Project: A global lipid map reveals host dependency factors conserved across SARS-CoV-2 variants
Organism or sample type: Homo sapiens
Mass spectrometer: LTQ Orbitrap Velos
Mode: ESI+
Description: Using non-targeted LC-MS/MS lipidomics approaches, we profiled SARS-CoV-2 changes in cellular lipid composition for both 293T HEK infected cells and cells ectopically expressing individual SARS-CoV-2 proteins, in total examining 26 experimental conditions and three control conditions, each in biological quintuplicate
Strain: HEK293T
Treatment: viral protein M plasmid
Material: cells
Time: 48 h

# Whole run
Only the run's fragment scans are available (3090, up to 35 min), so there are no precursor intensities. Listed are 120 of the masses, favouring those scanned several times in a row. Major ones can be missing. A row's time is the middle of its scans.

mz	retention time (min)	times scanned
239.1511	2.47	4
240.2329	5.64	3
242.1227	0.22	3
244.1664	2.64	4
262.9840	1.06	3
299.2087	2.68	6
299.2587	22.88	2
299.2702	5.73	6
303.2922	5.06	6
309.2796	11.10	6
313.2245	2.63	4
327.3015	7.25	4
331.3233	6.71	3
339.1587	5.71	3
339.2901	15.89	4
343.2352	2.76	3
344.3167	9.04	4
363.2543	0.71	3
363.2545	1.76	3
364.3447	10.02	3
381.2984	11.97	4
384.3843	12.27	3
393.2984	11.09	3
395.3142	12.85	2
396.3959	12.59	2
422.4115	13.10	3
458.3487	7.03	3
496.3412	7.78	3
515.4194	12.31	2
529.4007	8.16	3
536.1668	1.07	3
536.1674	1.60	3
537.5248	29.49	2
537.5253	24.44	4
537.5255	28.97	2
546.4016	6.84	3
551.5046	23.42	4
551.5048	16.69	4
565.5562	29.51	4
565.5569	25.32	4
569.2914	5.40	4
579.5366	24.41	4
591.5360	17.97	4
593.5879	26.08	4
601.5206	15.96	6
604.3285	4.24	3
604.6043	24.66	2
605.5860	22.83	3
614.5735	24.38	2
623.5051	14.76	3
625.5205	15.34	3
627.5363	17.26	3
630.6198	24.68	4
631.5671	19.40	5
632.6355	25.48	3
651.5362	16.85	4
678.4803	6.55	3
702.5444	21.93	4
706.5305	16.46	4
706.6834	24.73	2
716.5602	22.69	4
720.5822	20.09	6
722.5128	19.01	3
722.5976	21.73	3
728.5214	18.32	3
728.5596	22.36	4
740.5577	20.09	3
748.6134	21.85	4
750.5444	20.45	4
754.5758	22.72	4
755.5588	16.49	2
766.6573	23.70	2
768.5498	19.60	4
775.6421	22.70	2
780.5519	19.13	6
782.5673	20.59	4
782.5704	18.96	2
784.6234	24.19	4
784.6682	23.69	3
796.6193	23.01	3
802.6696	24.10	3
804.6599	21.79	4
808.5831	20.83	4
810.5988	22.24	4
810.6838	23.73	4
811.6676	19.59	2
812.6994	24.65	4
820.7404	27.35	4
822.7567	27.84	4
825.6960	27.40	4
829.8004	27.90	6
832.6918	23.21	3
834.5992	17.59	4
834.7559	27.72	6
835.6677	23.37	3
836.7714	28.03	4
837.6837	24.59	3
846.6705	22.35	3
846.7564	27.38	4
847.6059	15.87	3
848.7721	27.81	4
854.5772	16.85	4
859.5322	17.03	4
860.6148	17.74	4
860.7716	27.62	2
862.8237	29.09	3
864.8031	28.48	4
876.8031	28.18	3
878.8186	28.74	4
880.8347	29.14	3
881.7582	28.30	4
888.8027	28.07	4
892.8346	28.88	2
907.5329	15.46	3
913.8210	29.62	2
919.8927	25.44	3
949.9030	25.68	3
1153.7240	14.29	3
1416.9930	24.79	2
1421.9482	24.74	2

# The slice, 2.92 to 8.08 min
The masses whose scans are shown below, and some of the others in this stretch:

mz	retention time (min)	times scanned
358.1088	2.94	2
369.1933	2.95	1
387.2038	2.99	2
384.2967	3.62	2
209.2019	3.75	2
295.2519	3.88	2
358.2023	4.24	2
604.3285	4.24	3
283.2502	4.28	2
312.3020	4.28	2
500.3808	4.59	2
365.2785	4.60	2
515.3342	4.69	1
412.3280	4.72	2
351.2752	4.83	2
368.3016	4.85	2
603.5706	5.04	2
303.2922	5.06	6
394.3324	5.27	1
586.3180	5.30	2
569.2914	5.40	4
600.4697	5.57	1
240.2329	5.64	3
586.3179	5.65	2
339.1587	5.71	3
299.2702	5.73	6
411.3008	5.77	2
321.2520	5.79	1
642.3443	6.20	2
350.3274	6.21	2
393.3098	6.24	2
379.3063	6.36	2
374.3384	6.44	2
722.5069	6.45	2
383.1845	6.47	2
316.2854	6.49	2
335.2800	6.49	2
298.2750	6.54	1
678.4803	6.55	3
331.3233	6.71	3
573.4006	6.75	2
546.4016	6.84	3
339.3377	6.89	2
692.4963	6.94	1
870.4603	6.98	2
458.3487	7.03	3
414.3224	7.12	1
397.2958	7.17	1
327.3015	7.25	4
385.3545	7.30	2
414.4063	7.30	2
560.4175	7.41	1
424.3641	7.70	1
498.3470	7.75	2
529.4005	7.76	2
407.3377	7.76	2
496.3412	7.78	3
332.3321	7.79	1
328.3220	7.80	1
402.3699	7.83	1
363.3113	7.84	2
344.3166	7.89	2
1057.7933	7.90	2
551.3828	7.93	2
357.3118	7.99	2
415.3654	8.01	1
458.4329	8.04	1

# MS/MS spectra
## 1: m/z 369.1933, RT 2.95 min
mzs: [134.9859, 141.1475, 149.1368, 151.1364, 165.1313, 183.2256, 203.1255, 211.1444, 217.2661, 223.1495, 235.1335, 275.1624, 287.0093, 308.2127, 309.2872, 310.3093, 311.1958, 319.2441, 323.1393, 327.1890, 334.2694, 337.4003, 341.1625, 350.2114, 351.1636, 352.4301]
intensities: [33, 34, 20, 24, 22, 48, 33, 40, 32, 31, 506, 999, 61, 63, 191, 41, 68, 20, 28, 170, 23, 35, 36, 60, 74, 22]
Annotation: Composition C20H25N4O3+; not identified further. Another ion of the same compound would help confirm this.
Peak formulas, by exact mass: m/z 235.1335 C14H19O3+; m/z 275.1624 C15H21N3O2+•

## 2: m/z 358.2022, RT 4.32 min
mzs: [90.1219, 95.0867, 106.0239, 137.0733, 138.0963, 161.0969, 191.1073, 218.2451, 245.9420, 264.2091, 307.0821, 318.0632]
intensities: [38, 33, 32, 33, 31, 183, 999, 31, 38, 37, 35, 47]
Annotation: Composition C21H28NO4+; not identified further.
Peak formulas, by exact mass: m/z 161.0969 C11H13O+; m/z 191.1073 C12H15O2+

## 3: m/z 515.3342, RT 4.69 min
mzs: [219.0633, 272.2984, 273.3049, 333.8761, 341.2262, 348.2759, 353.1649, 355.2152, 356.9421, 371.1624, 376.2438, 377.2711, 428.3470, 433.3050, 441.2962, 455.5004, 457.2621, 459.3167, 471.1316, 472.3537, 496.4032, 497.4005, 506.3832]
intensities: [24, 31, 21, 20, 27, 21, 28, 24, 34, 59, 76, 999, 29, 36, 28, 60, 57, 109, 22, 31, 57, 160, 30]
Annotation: Composition C26H47N2O8+; not identified further. Another ion of the same compound would help confirm this.
Peak formulas, by exact mass: m/z 377.2711 C23H37O4+

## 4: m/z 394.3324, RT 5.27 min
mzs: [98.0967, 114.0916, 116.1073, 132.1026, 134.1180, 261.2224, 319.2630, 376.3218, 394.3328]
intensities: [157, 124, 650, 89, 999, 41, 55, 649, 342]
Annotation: Ion C24H44NO3+, likely [M+H]+ of C24H43NO3; structure open. Class: Fatty Acyls.
Peak formulas, by exact mass: m/z 98.0967 C6H12N+; m/z 114.0916 C6H12NO+; m/z 116.1073 C6H14NO+; m/z 132.1026 C6H14NO2+; m/z 134.1180 C6H16NO2+; m/z 261.2224 C18H29O+; m/z 319.2630 C21H35O2+ loss of C3H9NO; m/z 376.3218 C24H42NO2+ loss of H2O; m/z 394.3328 precursor

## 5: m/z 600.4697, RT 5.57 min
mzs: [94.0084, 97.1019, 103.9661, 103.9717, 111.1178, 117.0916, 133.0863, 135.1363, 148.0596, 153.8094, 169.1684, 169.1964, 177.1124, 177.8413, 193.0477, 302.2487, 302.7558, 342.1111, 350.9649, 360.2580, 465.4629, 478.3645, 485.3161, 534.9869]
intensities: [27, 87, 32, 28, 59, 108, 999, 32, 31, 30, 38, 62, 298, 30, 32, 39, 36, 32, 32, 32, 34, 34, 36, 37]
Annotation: [M+NH4]+ of C30H62O10: Polidocanol, CCCCCCCCCCCCOCCOCCOCCOCCOCCOCCOCCOCCOCCO, or an isomer much like it. Class: Organooxygen compounds. A better scan would help confirm this.
Structure candidates for C30H62O10 [M+NH4]+, most likely first: Polidocanol, CCCCCCCCCCCCOCCOCCOCCOCCOCCOCCOCCOCCOCCO 0.42; CCCCCCCCCCCCC(O)COCCOCCOCCOCCOCCOCCOCCOCCO 0.04; other 0.54
Peak formulas, by exact mass: m/z 97.1019 C7H13+; m/z 111.1178 C8H15+; m/z 117.0916 C6H13O2+; m/z 133.0863 C6H13O3+; m/z 169.1964 C12H25+; m/z 177.1124 C8H17O4+

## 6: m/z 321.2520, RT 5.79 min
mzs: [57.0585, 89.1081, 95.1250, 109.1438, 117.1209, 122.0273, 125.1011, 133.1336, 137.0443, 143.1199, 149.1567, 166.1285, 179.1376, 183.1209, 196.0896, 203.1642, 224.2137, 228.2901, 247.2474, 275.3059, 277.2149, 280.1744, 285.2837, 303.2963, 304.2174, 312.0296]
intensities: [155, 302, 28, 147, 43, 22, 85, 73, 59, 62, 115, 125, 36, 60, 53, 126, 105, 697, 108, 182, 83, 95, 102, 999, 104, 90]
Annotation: Composition C17H34N2NaO2+; not identified further. Another ion of the same compound would help confirm this. Some main peaks are unassigned, so the spectrum may be mixed.

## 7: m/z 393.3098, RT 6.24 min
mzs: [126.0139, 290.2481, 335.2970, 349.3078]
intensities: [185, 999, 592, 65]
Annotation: [M+Na]+ of C21H42N2O3; a weak lead is Myristamidopropyl betaine, CCCCCCCCCCCCCC(=O)NCCC[N+](C)(C)CC(=O)[O-] or something close to it. Class: Carboxylic acids and derivatives. A better scan would help confirm this.
Peak formulas, by exact mass: m/z 290.2481 C19H32NO+

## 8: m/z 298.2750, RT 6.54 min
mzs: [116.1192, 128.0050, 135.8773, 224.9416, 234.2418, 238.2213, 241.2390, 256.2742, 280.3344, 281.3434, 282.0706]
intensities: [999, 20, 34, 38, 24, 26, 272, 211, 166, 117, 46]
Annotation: Composition C18H36NO2+; not identified further.

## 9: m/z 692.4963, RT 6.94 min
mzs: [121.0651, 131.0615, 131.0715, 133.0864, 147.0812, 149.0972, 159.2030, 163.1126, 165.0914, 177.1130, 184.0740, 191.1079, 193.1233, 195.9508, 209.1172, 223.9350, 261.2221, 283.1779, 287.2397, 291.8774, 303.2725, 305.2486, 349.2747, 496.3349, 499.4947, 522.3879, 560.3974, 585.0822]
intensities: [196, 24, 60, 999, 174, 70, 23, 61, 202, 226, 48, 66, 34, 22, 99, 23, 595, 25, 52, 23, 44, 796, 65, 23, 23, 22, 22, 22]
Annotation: Ion C36H70NO11+, likely [M+NH4]+ of C36H66O11; structure open.
Structure candidates for C36H66O11 [M+NH4]+, most likely first: CCCCCCCCCCc1ccc(OCCOCCOCCOCCOCCOCCOCCOCCOCCOCCO)cc1 (in silico) 0.19; CCCCCCCCCCc1ccccc1OCCOCCOCCOCCOCCOCCOCCOCCOCCOCCO 0.04; other 0.77
Peak formulas, by exact mass: m/z 121.0651 C8H9O+; m/z 131.0715 C6H11O3+; m/z 133.0864 C6H13O3+; m/z 147.0812 C10H11O+; m/z 149.0972 C10H13O+; m/z 163.1126 C11H15O+; m/z 165.0914 C10H13O2+; m/z 177.1130 C8H17O4+; m/z 191.1079 C12H15O2+; m/z 209.1172 C12H17O3+; m/z 261.2221 C18H29O+; m/z 305.2486 C20H33O2+; m/z 349.2747 C22H37O3+

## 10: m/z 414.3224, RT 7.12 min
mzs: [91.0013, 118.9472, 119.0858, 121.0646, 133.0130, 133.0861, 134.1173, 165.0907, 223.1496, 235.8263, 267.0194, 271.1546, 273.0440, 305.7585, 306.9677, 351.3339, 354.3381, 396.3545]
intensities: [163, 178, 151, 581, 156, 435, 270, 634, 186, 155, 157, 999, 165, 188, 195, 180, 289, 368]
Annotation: Composition C23H44NO5+; not identified further.
Peak formulas, by exact mass: m/z 119.0858 C9H11+; m/z 121.0646 C8H9O+; m/z 133.0130 C4H5O5+; m/z 134.1173 C6H16NO2+; m/z 165.0907 C10H13O2+; m/z 223.1496 C17H19+; m/z 271.1546 C14H23O5+

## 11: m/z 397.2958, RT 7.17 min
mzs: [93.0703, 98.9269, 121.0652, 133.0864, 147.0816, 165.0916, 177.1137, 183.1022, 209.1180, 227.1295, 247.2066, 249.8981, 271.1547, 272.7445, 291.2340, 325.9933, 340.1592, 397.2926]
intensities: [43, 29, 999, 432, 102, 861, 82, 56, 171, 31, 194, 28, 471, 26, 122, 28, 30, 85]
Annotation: [M+H]+ of C23H40O5; a weak lead is nonoxynol 4, CCCCCCCCCc1ccc(OCCOCCOCCOCCO)cc1 or something close to it.
Structure candidates for C23H40O5 [M+H]+, most likely first: nonoxynol 4, CCCCCCCCCc1ccc(OCCOCCOCCOCCO)cc1 0.08; CCCCCCC(C)(C)c1ccc(OCCOCCOCCOCCO)cc1 0.06; other 0.86
Peak formulas, by exact mass: m/z 93.0703 C7H9+; m/z 121.0652 C8H9O+; m/z 147.0816 C10H11O+; m/z 165.0916 C10H13O2+; m/z 183.1022 C10H15O3+; m/z 209.1180 C12H17O3+; m/z 247.2066 C17H27O+; m/z 271.1547 C14H23O5+; m/z 397.2926 precursor

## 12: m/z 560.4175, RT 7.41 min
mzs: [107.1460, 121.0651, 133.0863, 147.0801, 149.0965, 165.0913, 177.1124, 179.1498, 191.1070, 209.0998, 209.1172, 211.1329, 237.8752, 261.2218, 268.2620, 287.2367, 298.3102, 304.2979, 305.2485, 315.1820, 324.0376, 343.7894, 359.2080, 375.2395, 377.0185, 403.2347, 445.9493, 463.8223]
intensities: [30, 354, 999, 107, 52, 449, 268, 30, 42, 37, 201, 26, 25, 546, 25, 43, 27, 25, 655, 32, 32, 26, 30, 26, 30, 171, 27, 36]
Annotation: Ion C30H58NO8+, likely [M+NH4]+ of C30H54O8; structure open.
Structure candidates for C30H54O8 [M+NH4]+, most likely first: CCCCCCCCCCc1ccc(OCCOCCOCCOCCOCCOCCOCCO)cc1 (in silico) 0.12; other 0.88
Peak formulas, by exact mass: m/z 121.0651 C8H9O+; m/z 147.0801 C10H11O+; m/z 149.0965 C10H13O+; m/z 165.0913 C10H13O2+; m/z 191.1070 C12H15O2+; m/z 209.1172 C12H17O3+; m/z 261.2218 C18H29O+; m/z 287.2367 C20H31O+; m/z 305.2485 C20H33O2+; m/z 403.2347 C20H35O8+

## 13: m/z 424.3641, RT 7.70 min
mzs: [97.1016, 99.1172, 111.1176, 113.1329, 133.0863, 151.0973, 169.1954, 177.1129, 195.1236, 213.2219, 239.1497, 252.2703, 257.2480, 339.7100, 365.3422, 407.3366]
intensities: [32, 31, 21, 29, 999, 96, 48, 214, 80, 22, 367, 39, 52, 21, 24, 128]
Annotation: Likely Laureth-5, CCCCCCCCCCCCOCCOCCOCCOCCOCCO or a close isomer (C22H46O6, [M+NH4]+).
Peak formulas, by exact mass: m/z 151.0973 C6H15O4+; m/z 169.1954 C12H25+; m/z 195.1236 C8H19O5+; m/z 239.1497 C10H23O6+; m/z 407.3366 C22H47O6+ loss of NH3

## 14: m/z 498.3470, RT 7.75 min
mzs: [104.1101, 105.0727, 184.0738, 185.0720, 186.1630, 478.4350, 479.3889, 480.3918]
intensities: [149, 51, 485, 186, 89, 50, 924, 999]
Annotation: Tentative composition C24H51NO7P+. What was isolated is the M+2 isotope of that ion.

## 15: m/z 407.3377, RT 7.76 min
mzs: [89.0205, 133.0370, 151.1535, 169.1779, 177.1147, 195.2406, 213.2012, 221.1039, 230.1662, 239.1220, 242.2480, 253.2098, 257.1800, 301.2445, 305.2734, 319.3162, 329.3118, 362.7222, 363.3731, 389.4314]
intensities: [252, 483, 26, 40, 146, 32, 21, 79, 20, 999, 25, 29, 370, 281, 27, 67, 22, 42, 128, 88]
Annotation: Comes out with scan 13, and the two masses fit one molecule, C22H46O6, as [M+NH4]+ there and [M+H]+ here. The ion is then C22H47O6+.

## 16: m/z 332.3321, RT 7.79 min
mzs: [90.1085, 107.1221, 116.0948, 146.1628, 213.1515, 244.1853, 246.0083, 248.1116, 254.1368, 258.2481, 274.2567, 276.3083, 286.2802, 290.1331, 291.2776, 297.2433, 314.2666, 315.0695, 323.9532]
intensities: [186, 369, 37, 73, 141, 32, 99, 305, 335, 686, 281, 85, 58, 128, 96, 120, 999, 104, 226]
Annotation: Tentative composition C23H42N+. A better scan would help confirm this. Some main peaks are unassigned, so the spectrum may be mixed.

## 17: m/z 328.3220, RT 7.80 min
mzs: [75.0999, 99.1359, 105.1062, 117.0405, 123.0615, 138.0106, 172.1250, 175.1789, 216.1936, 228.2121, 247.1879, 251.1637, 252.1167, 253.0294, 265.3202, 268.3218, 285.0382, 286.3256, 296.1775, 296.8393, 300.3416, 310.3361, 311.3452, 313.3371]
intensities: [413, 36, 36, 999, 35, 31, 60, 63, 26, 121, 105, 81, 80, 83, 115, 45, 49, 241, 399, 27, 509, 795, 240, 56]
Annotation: Tentative composition C20H42NO2+. Some main peaks are unassigned, so the spectrum may be mixed.

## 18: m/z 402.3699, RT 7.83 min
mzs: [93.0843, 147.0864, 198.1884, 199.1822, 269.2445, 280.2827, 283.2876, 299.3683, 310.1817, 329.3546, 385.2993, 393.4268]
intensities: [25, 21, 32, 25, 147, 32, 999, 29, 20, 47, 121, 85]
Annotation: Tentative formulas, best first: C22H48N3O3+, score 0.09. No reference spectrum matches.

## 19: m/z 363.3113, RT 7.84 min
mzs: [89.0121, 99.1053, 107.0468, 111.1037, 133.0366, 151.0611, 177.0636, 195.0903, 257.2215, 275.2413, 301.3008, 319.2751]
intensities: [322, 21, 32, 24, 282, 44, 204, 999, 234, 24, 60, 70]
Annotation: Composition C20H43O5+; not identified further. A better scan would help confirm this. Some main peaks are unassigned, so the spectrum may be mixed.

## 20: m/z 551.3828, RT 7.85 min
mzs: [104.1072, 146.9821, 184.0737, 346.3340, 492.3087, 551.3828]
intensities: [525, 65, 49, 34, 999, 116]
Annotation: Tentative composition C32H52N2NaO4+. Another ion of the same compound would help confirm this.
Peak formulas, by exact mass: m/z 104.1072 C5H14NO+; m/z 492.3087 C29H43NNaO4+ loss of C3H9N; m/z 551.3828 precursor

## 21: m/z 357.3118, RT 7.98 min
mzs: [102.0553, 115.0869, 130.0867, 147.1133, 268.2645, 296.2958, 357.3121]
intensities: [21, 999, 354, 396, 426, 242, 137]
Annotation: Ion C20H41N2O3+, likely [M+H]+ of C20H40N2O3; structure open. Class: Carboxylic acids and derivatives.
Structure candidates for C20H40N2O3 [M+H]+, most likely first: N6-myristoyl lysine, CCCCCCCCCCCCCC(=O)NCCCCC(N)C(=O)O 0.24; 2,5-diaminopentanoic acid pentadecanoic acid, CCCCCCCCCCCCCCC(=O)NC(CCCN)C(=O)O 0.13; Lys-C14:0, CCCCCCCCCCCCCC(=O)NC(CCCCN)C(=O)O 0.13; other 0.50
Peak formulas, by exact mass: m/z 115.0869 C5H11N2O+; m/z 130.0867 C6H12NO2+; m/z 147.1133 C6H15N2O2+; m/z 268.2645 C17H34NO+ loss of C3H7NO2; m/z 296.2958 C19H38NO+ loss of CH3NO2; m/z 357.3121 precursor

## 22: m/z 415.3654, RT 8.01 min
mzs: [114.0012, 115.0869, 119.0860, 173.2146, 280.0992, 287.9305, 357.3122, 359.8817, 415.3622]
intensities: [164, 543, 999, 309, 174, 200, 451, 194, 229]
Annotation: Small ions: 119.0860 C9H11+, 115.0869 C5H11N2O+. No confident formula. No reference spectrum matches.

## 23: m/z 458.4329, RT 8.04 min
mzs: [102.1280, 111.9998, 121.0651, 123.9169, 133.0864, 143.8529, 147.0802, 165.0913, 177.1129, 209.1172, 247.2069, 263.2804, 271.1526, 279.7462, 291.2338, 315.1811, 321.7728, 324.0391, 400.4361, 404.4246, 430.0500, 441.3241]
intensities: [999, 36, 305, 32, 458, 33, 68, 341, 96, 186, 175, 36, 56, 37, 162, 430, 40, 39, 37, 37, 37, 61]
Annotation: Small ions: 133.0864 C6H13O3+, 121.0651 C8H9O+, 102.1280 C6H16N+. Often a marker: 133.0864 (polyethylene glycol unit); isomers are possible. No confident formula. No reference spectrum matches.

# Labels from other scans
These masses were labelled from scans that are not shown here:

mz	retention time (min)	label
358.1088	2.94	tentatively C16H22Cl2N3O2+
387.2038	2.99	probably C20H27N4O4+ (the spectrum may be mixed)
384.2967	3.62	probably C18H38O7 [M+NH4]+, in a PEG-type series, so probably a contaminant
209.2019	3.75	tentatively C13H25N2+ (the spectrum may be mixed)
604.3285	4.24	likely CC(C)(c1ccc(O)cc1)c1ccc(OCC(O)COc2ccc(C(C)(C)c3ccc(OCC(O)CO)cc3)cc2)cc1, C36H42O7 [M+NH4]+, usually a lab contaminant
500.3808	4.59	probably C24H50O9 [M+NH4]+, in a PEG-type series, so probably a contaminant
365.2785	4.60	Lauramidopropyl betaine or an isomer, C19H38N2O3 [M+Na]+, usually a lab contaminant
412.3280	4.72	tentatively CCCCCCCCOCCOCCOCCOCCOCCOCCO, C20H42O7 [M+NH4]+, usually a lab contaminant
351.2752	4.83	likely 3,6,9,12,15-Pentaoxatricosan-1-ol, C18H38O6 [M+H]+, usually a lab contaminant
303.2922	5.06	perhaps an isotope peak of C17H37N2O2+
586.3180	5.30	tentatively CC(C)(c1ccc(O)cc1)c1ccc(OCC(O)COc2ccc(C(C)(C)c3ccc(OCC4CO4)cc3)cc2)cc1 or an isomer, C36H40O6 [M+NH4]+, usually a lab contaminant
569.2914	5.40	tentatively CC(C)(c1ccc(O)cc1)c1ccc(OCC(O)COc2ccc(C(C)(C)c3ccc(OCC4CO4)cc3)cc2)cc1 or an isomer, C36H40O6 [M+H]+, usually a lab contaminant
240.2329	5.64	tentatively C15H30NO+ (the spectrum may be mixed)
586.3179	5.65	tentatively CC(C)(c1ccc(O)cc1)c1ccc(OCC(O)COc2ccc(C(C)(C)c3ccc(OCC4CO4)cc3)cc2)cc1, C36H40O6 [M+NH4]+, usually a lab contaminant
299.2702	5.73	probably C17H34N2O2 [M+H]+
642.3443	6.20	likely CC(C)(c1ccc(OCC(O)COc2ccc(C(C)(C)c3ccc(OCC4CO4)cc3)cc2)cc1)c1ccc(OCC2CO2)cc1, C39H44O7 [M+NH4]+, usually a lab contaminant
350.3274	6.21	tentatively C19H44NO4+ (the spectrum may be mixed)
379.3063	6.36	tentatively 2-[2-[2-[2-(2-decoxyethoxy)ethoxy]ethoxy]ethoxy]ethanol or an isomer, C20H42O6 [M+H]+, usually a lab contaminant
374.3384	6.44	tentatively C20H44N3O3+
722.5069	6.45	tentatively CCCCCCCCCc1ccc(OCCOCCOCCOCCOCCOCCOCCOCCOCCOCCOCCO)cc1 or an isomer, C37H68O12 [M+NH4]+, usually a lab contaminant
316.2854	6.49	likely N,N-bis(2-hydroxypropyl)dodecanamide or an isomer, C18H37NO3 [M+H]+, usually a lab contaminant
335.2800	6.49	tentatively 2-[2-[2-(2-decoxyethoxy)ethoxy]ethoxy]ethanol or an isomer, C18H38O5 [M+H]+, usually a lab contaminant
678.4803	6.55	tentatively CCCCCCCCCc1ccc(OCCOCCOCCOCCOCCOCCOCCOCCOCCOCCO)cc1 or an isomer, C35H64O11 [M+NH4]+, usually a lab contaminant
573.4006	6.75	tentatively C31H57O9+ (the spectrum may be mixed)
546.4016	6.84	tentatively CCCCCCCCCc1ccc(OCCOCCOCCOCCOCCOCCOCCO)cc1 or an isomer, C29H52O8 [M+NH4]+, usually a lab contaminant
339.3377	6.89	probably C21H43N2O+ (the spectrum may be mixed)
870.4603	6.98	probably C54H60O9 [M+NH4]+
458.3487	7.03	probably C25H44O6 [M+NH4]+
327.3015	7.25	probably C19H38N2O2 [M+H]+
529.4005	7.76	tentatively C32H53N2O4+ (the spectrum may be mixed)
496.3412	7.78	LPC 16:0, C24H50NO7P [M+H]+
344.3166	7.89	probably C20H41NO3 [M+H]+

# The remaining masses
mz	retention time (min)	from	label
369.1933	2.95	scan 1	probably C20H25N4O3+
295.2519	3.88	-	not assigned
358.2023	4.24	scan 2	C21H28NO4+
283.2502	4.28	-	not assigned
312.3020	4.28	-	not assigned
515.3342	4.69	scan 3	probably C26H47N2O8+
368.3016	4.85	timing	probably [M+NH4]+ of the molecule that gives 351.2752 (likely 3,6,9,12,15-Pentaoxatricosan-1-ol), usually a lab contaminant
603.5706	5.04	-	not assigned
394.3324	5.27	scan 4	probably C24H43NO3 [M+H]+
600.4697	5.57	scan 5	likely Polidocanol or an isomer, C30H62O10 [M+NH4]+, usually a lab contaminant
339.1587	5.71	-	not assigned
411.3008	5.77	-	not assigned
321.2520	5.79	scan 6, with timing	probably [M+Na]+ of the molecule that gives 299.2702 (C17H34N2O2)
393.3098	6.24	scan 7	tentatively Myristamidopropyl betaine or an isomer, C21H42N2O3 [M+Na]+, usually a lab contaminant
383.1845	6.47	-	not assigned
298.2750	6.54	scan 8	C18H36NO2+
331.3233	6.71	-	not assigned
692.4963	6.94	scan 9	probably C36H66O11 [M+NH4]+
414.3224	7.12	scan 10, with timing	probably [M+NH4]+ of the molecule that gives 397.2958 (tentatively nonoxynol 4 or an isomer), usually a lab contaminant
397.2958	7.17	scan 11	tentatively nonoxynol 4 or an isomer, C23H40O5 [M+H]+, usually a lab contaminant
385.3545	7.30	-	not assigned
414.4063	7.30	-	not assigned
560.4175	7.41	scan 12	probably C30H54O8 [M+NH4]+
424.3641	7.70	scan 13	likely Laureth-5 or an isomer, C22H46O6 [M+NH4]+, usually a lab contaminant
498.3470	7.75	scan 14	perhaps an isotope peak of C24H51NO7P+
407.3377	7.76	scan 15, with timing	probably [M+H]+ of the molecule that gives 424.3641 (likely Laureth-5 or an isomer), usually a lab contaminant
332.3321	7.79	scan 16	tentatively C23H42N+ (the spectrum may be mixed)
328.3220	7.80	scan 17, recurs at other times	tentatively C20H42NO2+ (the spectrum may be mixed) (perhaps background, or a peak's tail)
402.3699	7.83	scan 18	not assigned
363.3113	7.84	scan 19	probably C20H43O5+ (the spectrum may be mixed)
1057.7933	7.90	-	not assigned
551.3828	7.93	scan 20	tentatively C32H52N2NaO4+
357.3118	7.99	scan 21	probably C20H40N2O3 [M+H]+
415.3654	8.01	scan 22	not assigned
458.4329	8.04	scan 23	not assigned

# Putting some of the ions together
- At 4.83 min, 2 masses probably come from one molecule, likely 3,6,9,12,15-Pentaoxatricosan-1-ol (C18H38O6), usually a lab contaminant: 351.2752 [M+H]+ and 368.3016 [M+NH4]+.
- At 5.73 min, 2 masses probably come from one molecule, C17H34N2O2: 299.2702 [M+H]+ and 321.2520 [M+Na]+.
- At 7.17 min, 2 masses probably come from one molecule, tentatively nonoxynol 4 or an isomer (C23H40O5), usually a lab contaminant: 397.2958 [M+H]+ and 414.3224 [M+NH4]+.
- At 7.70 min, 2 masses probably come from one molecule, likely Laureth-5 or an isomer (C22H46O6), usually a lab contaminant: 424.3641 [M+NH4]+ and 407.3377 [M+H]+.